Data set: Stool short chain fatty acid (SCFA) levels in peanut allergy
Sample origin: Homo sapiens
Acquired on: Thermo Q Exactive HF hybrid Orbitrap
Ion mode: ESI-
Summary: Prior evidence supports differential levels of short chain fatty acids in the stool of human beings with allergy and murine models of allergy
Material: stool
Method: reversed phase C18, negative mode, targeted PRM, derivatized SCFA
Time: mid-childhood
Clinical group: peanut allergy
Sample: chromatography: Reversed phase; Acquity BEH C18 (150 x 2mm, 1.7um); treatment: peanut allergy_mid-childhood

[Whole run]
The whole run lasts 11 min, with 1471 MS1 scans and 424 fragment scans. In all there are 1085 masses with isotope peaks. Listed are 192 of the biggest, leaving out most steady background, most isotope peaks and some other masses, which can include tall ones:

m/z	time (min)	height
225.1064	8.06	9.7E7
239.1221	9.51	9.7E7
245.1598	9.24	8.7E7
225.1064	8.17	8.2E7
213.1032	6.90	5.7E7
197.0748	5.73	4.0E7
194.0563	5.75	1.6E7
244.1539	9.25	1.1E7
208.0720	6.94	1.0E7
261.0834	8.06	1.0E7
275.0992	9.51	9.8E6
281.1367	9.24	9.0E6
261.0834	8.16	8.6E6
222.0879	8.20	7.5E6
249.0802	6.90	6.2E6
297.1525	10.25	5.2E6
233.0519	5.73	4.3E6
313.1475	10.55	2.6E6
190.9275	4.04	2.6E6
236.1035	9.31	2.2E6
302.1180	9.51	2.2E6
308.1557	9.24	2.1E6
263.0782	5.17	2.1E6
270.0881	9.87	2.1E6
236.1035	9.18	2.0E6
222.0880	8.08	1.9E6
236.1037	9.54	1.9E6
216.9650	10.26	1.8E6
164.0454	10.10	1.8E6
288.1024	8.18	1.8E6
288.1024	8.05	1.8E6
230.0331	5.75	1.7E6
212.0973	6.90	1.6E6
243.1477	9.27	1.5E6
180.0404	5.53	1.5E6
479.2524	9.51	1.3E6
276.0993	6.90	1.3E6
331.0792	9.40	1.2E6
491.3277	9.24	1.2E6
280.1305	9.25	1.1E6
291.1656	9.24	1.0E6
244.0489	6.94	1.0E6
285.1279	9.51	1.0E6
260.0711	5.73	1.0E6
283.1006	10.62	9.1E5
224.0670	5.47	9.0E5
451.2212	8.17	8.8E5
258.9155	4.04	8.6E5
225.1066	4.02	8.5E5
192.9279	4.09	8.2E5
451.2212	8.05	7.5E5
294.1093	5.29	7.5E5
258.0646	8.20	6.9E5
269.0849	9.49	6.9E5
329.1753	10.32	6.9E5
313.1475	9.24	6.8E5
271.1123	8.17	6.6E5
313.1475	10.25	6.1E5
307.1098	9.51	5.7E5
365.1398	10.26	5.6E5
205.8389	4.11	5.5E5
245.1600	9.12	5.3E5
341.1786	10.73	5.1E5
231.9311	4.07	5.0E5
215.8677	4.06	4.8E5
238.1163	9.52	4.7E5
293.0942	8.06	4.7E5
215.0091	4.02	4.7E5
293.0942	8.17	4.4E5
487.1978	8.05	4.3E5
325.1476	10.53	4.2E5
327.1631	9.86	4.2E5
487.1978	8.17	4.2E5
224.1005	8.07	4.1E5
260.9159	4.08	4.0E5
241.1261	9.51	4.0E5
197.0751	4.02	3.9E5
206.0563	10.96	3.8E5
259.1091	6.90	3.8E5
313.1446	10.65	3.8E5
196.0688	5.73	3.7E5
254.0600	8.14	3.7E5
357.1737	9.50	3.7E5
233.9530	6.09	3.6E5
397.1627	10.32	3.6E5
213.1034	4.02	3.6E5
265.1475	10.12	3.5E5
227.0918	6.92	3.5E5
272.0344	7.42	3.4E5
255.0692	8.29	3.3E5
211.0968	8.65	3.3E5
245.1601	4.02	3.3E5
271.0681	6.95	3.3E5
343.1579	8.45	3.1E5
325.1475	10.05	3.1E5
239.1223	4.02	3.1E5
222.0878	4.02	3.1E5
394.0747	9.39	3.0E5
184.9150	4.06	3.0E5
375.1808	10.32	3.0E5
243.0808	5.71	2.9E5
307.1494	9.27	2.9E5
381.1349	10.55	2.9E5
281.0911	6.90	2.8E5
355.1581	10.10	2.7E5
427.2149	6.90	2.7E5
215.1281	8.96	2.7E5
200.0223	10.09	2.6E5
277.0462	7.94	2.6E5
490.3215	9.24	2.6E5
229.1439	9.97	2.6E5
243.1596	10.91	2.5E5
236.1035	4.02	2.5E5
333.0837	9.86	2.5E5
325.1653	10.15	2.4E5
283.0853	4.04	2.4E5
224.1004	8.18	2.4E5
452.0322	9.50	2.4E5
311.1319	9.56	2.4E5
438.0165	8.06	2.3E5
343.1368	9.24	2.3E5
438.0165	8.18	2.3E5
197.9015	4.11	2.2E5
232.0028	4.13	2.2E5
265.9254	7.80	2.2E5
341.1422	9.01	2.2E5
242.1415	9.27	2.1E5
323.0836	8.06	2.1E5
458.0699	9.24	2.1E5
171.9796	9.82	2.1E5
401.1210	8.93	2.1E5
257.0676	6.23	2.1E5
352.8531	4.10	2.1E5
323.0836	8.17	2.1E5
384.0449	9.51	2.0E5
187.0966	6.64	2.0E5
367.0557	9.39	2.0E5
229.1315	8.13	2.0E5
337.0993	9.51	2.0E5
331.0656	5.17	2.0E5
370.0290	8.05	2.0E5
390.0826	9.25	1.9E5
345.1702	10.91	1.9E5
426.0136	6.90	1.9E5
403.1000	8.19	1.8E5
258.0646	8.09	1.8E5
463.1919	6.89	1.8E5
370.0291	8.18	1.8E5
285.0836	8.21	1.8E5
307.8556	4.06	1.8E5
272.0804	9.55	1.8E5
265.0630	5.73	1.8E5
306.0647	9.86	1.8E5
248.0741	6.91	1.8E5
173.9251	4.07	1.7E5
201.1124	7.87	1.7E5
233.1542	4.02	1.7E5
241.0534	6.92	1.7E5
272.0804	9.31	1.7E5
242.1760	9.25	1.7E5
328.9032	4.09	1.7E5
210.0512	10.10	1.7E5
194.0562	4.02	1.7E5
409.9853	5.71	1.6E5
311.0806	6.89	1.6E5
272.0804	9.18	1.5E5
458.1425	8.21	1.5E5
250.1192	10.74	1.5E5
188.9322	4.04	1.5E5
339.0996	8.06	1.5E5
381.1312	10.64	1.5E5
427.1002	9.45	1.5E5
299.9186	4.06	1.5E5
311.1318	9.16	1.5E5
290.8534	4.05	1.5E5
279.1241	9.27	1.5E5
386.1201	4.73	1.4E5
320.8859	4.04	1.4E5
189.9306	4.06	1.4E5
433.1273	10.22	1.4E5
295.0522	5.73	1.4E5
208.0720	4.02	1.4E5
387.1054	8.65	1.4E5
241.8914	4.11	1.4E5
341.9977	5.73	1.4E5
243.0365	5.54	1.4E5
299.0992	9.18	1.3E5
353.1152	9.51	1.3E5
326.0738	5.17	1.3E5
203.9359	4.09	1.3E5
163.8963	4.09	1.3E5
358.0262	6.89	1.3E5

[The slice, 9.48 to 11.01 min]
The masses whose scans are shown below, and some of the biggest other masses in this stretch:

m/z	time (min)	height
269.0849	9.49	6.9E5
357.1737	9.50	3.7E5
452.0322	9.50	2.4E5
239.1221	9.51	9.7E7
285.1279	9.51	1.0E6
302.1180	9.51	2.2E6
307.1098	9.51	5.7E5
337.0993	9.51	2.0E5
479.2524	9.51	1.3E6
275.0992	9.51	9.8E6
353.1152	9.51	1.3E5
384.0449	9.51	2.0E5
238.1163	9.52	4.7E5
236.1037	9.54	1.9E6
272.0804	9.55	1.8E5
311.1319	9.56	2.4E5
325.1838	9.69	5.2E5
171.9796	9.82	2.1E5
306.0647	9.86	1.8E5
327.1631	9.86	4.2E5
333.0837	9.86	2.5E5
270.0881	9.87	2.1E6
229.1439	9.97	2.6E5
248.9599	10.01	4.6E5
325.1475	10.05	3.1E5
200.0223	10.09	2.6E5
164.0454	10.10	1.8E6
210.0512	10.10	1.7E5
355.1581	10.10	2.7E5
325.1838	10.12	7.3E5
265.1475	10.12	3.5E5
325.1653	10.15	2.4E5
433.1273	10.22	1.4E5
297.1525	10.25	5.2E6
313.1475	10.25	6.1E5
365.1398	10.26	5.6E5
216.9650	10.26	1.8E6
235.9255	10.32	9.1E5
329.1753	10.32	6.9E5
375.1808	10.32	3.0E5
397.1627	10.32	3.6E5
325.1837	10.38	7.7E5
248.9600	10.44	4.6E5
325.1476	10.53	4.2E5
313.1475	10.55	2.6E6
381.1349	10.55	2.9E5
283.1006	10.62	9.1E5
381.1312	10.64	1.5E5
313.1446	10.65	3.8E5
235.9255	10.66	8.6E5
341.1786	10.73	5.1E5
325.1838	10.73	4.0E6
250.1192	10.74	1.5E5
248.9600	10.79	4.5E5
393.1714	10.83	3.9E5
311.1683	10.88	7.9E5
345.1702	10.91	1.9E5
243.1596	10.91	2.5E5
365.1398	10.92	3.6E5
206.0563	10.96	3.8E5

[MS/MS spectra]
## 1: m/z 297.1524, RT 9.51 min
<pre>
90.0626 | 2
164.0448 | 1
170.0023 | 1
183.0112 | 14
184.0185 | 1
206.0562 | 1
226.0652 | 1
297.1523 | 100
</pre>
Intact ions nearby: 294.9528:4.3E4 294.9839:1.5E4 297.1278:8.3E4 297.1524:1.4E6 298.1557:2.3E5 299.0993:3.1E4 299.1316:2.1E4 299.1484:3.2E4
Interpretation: C16H25O3S-; most likely C16H26O3S as [M-H]-. No structure assigned. Confidence 0.96. Class: Benzene and substituted derivatives.
Assigned peaks:
- m/z 183.0112 C8H7O3S-
- m/z 297.1523 precursor

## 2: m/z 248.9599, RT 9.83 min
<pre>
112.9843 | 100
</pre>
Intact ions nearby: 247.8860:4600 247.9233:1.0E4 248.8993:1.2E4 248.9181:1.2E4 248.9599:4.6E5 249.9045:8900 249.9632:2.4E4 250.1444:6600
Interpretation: Probably not a sample metabolite as such: salt cluster ion, C4H4O8Na3-. A better scan would help confirm this. Confidence 0.95.

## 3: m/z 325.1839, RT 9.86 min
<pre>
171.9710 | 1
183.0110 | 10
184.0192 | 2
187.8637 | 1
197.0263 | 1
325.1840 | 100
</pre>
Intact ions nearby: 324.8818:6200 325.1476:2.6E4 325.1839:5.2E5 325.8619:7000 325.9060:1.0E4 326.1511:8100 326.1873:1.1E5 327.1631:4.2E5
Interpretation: [M-H]- of C18H30O3S; a weak lead is Dodecylbenzenesulfonic acid, CCCCCCCCCCCCc1ccc(S(=O)(=O)O)cc1 or something close to it. Confidence 0.62. Class: Benzene and substituted derivatives.
Structure candidates for C18H30O3S [M-H]-, most likely first:
- Dodecylbenzenesulfonic acid, CCCCCCCCCCCCc1ccc(S(=O)(=O)O)cc1 48%
- 4-dodecan-3-ylbenzenesulfonic acid, CCCCCCCCCC(CC)c1ccc(S(=O)(=O)O)cc1 13%
- 3-dodecylbenzenesulfonic acid, CCCCCCCCCCCCc1cccc(S(=O)(=O)O)c1 5%
- something else 34%
Assigned peaks:
- m/z 183.0110 C8H7O3S-
- m/z 184.0192 C8H8O3S-•
- m/z 197.0263 C9H9O3S-
- m/z 325.1840 precursor

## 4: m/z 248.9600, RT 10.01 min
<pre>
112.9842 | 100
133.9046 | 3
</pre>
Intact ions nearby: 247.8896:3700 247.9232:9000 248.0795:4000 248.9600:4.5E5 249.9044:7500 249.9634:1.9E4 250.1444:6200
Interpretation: Reads as inorganic or metal-containing ion. Confidence 0.65.

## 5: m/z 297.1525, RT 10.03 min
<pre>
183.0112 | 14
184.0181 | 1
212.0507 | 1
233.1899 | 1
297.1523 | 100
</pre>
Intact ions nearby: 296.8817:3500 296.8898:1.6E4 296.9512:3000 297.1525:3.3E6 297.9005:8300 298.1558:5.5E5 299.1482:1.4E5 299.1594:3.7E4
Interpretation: Reads as metal adduct ion. Confidence 0.58.

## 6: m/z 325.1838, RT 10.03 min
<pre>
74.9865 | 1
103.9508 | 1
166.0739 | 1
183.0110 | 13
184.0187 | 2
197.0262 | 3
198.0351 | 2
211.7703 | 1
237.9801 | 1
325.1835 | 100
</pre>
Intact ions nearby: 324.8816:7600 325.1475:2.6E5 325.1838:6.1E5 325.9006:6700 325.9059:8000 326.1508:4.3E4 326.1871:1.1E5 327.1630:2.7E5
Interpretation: [M-H]- of C18H30O3S; a weak lead is 4-dodecan-6-ylbenzenesulfonic acid, CCCCCCC(CCCCC)c1ccc(S(=O)(=O)O)cc1 or something close to it. Confidence 0.52. Class: Benzene and substituted derivatives.
Assigned peaks:
- m/z 183.0110 C8H7O3S-
- m/z 184.0187 C8H8O3S-•
- m/z 197.0262 C9H9O3S-
- m/z 198.0351 C9H10O3S-•
- m/z 325.1835 precursor

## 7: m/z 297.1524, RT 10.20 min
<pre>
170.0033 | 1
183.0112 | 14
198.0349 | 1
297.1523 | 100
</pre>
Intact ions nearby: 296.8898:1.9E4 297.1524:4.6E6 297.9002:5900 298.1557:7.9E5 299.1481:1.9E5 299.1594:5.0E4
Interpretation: C16H25O3S-; most likely C16H26O3S as [M-H]-. No structure assigned. Confidence 1.00. Class: Benzene and substituted derivatives.
Structure candidates for C16H26O3S [M-H]-, most likely first:
- 4-decan-3-ylbenzenesulfonic acid, CCCCCCCC(CC)c1ccc(S(=O)(=O)O)cc1 19%
- 4-decan-2-ylbenzenesulfonic acid, CCCCCCCCC(C)c1ccc(S(=O)(=O)O)cc1 7%
- 4-decylbenzenesulfonic acid, CCCCCCCCCCc1ccc(S(=O)(=O)O)cc1 5%
- 4-decan-5-ylbenzenesulfonic acid, CCCCCC(CCCC)c1ccc(S(=O)(=O)O)cc1 4%
- C10-LAS, CCCCCCC(CCC)c1ccc(S(=O)(=O)O)cc1 4%
- something else 61%
Assigned peaks:
- m/z 183.0112 C8H7O3S-
- m/z 297.1523 precursor

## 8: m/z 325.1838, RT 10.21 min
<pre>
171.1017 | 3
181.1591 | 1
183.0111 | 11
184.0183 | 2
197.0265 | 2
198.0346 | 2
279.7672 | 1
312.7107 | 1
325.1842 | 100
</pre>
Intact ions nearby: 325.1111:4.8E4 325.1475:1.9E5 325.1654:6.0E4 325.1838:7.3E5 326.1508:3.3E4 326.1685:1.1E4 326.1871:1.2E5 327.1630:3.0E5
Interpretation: [M-H]- of C18H30O3S; a weak lead is 4-dodecan-6-ylbenzenesulfonic acid, CCCCCCC(CCCCC)c1ccc(S(=O)(=O)O)cc1 or something close to it. Confidence 0.52. Class: Benzene and substituted derivatives.
Assigned peaks:
- m/z 171.1017 C9H15O3-
- m/z 181.1591 C12H21O-
- m/z 183.0111 C8H7O3S-
- m/z 184.0183 C8H8O3S-•
- m/z 197.0265 C9H9O3S-
- m/z 198.0346 C9H10O3S-•
- m/z 325.1842 precursor

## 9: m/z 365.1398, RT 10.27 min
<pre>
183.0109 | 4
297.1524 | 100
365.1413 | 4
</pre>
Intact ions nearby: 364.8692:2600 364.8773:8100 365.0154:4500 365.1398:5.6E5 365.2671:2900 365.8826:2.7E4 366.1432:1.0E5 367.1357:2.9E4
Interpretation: This mass peaks at the same time as that of scan 1, and together they fit one molecule, C16H26O3S, as [M-H]- there and [M-H+HCOONa]- here. So this ion is probably C17H26NaO5S-.
Assigned peaks:
- m/z 297.1524 C16H25O3S-
- m/z 365.1413 precursor

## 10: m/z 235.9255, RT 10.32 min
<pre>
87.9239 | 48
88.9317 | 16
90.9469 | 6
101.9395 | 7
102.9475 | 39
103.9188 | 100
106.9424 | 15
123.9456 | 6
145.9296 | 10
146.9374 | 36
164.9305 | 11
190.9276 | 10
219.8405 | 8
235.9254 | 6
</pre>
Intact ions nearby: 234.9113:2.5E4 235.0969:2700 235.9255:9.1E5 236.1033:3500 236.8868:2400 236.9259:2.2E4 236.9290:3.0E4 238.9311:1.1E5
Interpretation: Reads as inorganic or metal-containing ion. Confidence 0.80.

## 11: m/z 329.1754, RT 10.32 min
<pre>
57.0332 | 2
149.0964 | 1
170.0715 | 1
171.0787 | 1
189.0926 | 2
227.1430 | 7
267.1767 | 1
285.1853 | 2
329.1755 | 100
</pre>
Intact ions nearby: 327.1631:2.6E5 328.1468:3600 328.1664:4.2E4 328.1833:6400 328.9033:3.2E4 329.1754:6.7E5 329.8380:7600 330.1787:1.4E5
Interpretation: 15-Hydroxy-7-oxodehydroabietic acid, C20H26O4, [M-H]-, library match (level 2). SMILES CC(C)(O)c1ccc2c(c1)C(=O)CC1C(C)(C(=O)O)CCCC21C Isomers are not excluded. Compound class: Lipids and lipid-like molecules > Prenol lipids.
Assigned peaks:
- m/z 149.0964 C10H13O-
- m/z 227.1430 C16H19O-
- m/z 285.1853 C19H25O2-
- m/z 329.1755 precursor

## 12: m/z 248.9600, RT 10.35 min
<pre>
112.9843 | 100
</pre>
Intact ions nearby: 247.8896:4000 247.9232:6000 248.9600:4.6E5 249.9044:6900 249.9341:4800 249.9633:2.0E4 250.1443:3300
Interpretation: Reads as inorganic or metal-containing ion. Confidence 0.65.

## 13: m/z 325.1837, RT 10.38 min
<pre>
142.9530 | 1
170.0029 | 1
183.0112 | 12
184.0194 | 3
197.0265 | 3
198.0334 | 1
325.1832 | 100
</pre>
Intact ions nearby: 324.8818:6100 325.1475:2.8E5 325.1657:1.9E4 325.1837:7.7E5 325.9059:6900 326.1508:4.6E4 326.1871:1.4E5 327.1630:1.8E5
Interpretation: [M-H]- of C18H30O3S; a weak lead is 4-dodecan-6-ylbenzenesulfonic acid, CCCCCCC(CCCCC)c1ccc(S(=O)(=O)O)cc1 or something close to it. Confidence 0.52. Class: Benzene and substituted derivatives.
Assigned peaks:
- m/z 183.0112 C8H7O3S-
- m/z 184.0194 C8H8O3S-•
- m/z 197.0265 C9H9O3S-
- m/z 325.1832 precursor

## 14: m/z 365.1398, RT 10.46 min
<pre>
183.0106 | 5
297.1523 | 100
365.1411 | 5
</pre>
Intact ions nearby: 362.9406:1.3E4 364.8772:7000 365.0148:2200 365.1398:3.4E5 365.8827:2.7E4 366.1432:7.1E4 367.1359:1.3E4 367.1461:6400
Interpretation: This mass peaks at the same time as that of scan 1, and the two masses fit one molecule, C16H26O3S, as [M-H]- there and [M-H+HCOONa]- here. That would make the ion C17H26NaO5S-.
Assigned peaks:
- m/z 183.0106 C8H7O3S-
- m/z 297.1523 C16H25O3S-
- m/z 365.1411 precursor

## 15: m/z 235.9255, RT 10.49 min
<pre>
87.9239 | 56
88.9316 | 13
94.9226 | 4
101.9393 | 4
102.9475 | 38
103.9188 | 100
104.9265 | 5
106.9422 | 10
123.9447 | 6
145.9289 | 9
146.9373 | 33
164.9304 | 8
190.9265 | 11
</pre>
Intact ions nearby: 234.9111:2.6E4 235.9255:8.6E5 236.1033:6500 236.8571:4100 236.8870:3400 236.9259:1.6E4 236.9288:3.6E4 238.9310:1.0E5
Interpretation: Reads as inorganic or metal-containing ion. Confidence 0.80.

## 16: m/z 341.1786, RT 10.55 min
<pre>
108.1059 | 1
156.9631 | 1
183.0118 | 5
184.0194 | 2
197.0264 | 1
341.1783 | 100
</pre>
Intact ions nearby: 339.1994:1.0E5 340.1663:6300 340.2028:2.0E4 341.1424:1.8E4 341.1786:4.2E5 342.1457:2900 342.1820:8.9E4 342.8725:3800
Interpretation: C18H29O4S-; most likely C18H30O4S as [M-H]-. No structure assigned. Confidence 0.71.
Structure candidates for C18H30O4S [M-H]-, most likely first:
- CCC(CCCCCCCCCO)c1ccc(S(=O)(=O)O)cc1 (in silico) 10%
- CCCCC(O)CCCCCC(C)c1ccc(S(=O)(=O)O)cc1 (in silico) 3%
- something else 87%
Assigned peaks:
- m/z 183.0118 C8H7O3S-
- m/z 184.0194 C8H8O3S-•
- m/z 197.0264 C9H9O3S-
- m/z 341.1783 precursor

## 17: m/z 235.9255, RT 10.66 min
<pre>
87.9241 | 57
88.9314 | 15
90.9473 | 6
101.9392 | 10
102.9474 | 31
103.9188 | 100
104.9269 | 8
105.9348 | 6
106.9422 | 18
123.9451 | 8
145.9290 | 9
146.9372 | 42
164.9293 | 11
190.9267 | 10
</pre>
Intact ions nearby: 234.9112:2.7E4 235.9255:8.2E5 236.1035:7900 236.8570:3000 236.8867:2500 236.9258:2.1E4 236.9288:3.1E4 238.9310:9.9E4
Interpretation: Reads as inorganic or metal-containing ion. Confidence 0.80.

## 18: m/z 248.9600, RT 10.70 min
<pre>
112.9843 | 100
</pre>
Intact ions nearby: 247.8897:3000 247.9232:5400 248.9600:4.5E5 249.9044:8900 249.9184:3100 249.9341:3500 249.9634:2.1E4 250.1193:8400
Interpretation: Reads as inorganic or metal-containing ion. Confidence 0.65.

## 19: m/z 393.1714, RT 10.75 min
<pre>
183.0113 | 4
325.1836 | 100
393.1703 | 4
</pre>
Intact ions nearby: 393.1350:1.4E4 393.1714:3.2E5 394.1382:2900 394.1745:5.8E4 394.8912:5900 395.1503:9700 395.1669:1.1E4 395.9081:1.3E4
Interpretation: Ion formula probably C19H30NaO5S-. Another ion of the same compound would help confirm this. Confidence 0.71.
Assigned peaks:
- m/z 183.0113 C8H7O3S-
- m/z 325.1836 C18H29O3S-
- m/z 393.1703 precursor

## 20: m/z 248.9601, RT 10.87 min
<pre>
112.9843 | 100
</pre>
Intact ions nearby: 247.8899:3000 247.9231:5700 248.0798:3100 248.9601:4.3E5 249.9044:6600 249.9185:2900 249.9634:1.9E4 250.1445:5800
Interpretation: Reads as inorganic or metal-containing ion. Confidence 0.65.

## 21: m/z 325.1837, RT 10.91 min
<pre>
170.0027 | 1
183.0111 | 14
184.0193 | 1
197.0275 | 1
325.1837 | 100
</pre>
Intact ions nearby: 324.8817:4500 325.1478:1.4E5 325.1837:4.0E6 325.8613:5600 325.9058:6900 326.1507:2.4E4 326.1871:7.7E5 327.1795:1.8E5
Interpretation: C18H29O3S-; most likely C18H30O3S as [M-H]-. No structure assigned. Confidence 1.00. Class: Benzene and substituted derivatives.
Structure candidates for C18H30O3S [M-H]-, most likely first:
- 4-dodecan-3-ylbenzenesulfonic acid, CCCCCCCCCC(CC)c1ccc(S(=O)(=O)O)cc1 17%
- 4-dodecan-6-ylbenzenesulfonic acid, CCCCCCC(CCCCC)c1ccc(S(=O)(=O)O)cc1 12%
- 4-dodecan-2-ylbenzenesulfonic acid, CCCCCCCCCCC(C)c1ccc(S(=O)(=O)O)cc1 6%
- Dodecylbenzenesulfonic acid, CCCCCCCCCCCCc1ccc(S(=O)(=O)O)cc1 5%
- something else 60%
Assigned peaks:
- m/z 183.0111 C8H7O3S-
- m/z 197.0275 C9H9O3S-
- m/z 325.1837 precursor

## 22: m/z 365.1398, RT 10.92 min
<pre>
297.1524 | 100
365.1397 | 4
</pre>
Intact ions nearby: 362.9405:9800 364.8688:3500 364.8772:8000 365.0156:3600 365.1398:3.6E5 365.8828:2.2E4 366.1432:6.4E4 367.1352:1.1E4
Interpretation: C17H26NaO5S-; most likely C16H26O3S as [M-H+HCOONa]-. No structure assigned. Confidence 0.91. Class: Benzene and substituted derivatives. Another ion of the same compound would help confirm this.
Assigned peaks:
- m/z 297.1524 C16H25O3S-
- m/z 365.1397 precursor

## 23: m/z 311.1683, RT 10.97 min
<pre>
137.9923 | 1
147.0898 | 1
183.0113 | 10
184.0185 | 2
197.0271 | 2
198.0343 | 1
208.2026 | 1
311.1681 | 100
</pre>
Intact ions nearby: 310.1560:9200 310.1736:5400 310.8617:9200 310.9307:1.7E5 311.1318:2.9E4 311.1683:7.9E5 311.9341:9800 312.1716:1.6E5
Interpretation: C17H27O3S-; most likely C17H28O3S as [M-H]-. No structure assigned. Confidence 0.98. Class: Benzene and substituted derivatives.
Structure candidates for C17H28O3S [M-H]-, most likely first:
- 4-undecan-3-ylbenzenesulfonic acid, CCCCCCCCC(CC)c1ccc(S(=O)(=O)O)cc1 13%
- 4-undecan-6-ylbenzenesulfonic acid, CCCCCC(CCCCC)c1ccc(S(=O)(=O)O)cc1 11%
- C11-LAS, CCCCCCC(CCCC)c1ccc(S(=O)(=O)O)cc1 7%
- 4-undecan-2-ylbenzenesulfonic acid, CCCCCCCCCC(C)c1ccc(S(=O)(=O)O)cc1 7%
- something else 62%
Assigned peaks:
- m/z 183.0113 C8H7O3S-
- m/z 184.0185 C8H8O3S-•
- m/z 197.0271 C9H9O3S-
- m/z 198.0343 C9H10O3S-•
- m/z 311.1681 precursor

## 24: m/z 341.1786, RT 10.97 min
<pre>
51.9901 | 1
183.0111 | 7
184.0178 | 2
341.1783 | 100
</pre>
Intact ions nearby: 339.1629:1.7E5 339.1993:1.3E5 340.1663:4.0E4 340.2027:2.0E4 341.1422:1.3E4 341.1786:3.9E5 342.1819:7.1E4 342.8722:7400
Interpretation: Ion formula probably C18H29O4S-. Confidence 0.84.
Structure candidates for C18H30O4S [M-H]-, most likely first:
- CCC(CCCCCCCCCO)c1ccc(S(=O)(=O)O)cc1 (in silico) 13%
- something else 87%
Assigned peaks:
- m/z 183.0111 C8H7O3S-
- m/z 341.1783 precursor

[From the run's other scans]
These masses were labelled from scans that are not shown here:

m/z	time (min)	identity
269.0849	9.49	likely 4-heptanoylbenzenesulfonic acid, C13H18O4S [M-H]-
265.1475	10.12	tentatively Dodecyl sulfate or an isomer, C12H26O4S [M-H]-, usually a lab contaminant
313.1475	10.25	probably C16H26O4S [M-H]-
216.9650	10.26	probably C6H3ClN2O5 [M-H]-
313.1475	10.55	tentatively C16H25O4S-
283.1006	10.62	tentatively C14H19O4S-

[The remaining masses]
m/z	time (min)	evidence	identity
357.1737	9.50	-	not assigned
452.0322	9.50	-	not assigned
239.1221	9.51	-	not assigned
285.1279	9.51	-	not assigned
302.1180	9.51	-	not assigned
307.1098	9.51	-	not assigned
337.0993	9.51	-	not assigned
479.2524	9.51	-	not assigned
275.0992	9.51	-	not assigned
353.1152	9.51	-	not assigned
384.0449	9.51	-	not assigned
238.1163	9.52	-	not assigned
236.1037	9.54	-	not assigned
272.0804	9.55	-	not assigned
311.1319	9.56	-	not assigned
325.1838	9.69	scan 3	tentatively Dodecylbenzenesulfonic acid or an isomer, C18H30O3S [M-H]-, usually a lab contaminant
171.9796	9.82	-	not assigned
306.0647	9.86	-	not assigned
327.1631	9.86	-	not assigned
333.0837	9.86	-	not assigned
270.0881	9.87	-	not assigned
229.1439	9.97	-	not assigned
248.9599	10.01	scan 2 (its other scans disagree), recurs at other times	probably a salt cluster ion (perhaps background, or a peak's tail)
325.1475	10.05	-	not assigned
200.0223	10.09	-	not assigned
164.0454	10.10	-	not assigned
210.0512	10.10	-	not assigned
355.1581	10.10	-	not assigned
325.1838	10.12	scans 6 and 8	tentatively 4-dodecan-6-ylbenzenesulfonic acid or an isomer, C18H30O3S [M-H]-, usually a lab contaminant
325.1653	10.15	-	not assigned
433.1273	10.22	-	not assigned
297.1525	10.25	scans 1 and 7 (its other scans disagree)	probably C16H26O3S [M-H]-
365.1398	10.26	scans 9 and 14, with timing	probably [M-H+HCOONa]- of the molecule that gives 297.1525 (C16H26O3S)
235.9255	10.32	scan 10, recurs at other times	probably an inorganic or metal-containing ion (perhaps background, or a peak's tail)
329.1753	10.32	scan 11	putatively 15-Hydroxy-7-oxodehydroabietic acid, C20H26O4 [M-H]-
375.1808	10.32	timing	probably [M+HCOO]- of the molecule that gives 329.1753 (putatively 15-Hydroxy-7-oxodehydroabietic acid)
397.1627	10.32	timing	probably [M-H+HCOONa]- of the molecule that gives 329.1753 (putatively 15-Hydroxy-7-oxodehydroabietic acid)
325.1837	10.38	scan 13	tentatively 4-dodecan-6-ylbenzenesulfonic acid or an isomer, C18H30O3S [M-H]-, usually a lab contaminant
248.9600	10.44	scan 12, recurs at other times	probably an inorganic or metal-containing ion (perhaps background, or a peak's tail)
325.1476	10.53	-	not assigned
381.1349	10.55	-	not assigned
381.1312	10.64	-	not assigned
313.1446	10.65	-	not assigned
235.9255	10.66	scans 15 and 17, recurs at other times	probably an inorganic or metal-containing ion (perhaps background, or a peak's tail)
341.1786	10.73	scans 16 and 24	probably C18H30O4S [M-H]-
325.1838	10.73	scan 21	probably C18H30O3S [M-H]-
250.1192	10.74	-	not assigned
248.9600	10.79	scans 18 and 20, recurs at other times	probably an inorganic or metal-containing ion (perhaps background, or a peak's tail)
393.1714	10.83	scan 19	tentatively C19H30NaO5S-
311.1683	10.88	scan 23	probably C17H28O3S [M-H]-
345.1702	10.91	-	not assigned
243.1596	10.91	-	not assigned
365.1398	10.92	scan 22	probably C16H26O3S [M-H+HCOONa]-
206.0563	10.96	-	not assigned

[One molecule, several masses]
- At 10.25 min, 2 masses probably come from one molecule, C16H26O3S: 297.1525 [M-H]- and 365.1398 [M-H+HCOONa]-.
- At 10.32 min, 3 masses probably come from one molecule, putatively 15-Hydroxy-7-oxodehydroabietic acid (C20H26O4): 329.1753 [M-H]-, 375.1808 [M+HCOO]- and 397.1627 [M-H+HCOONa]-.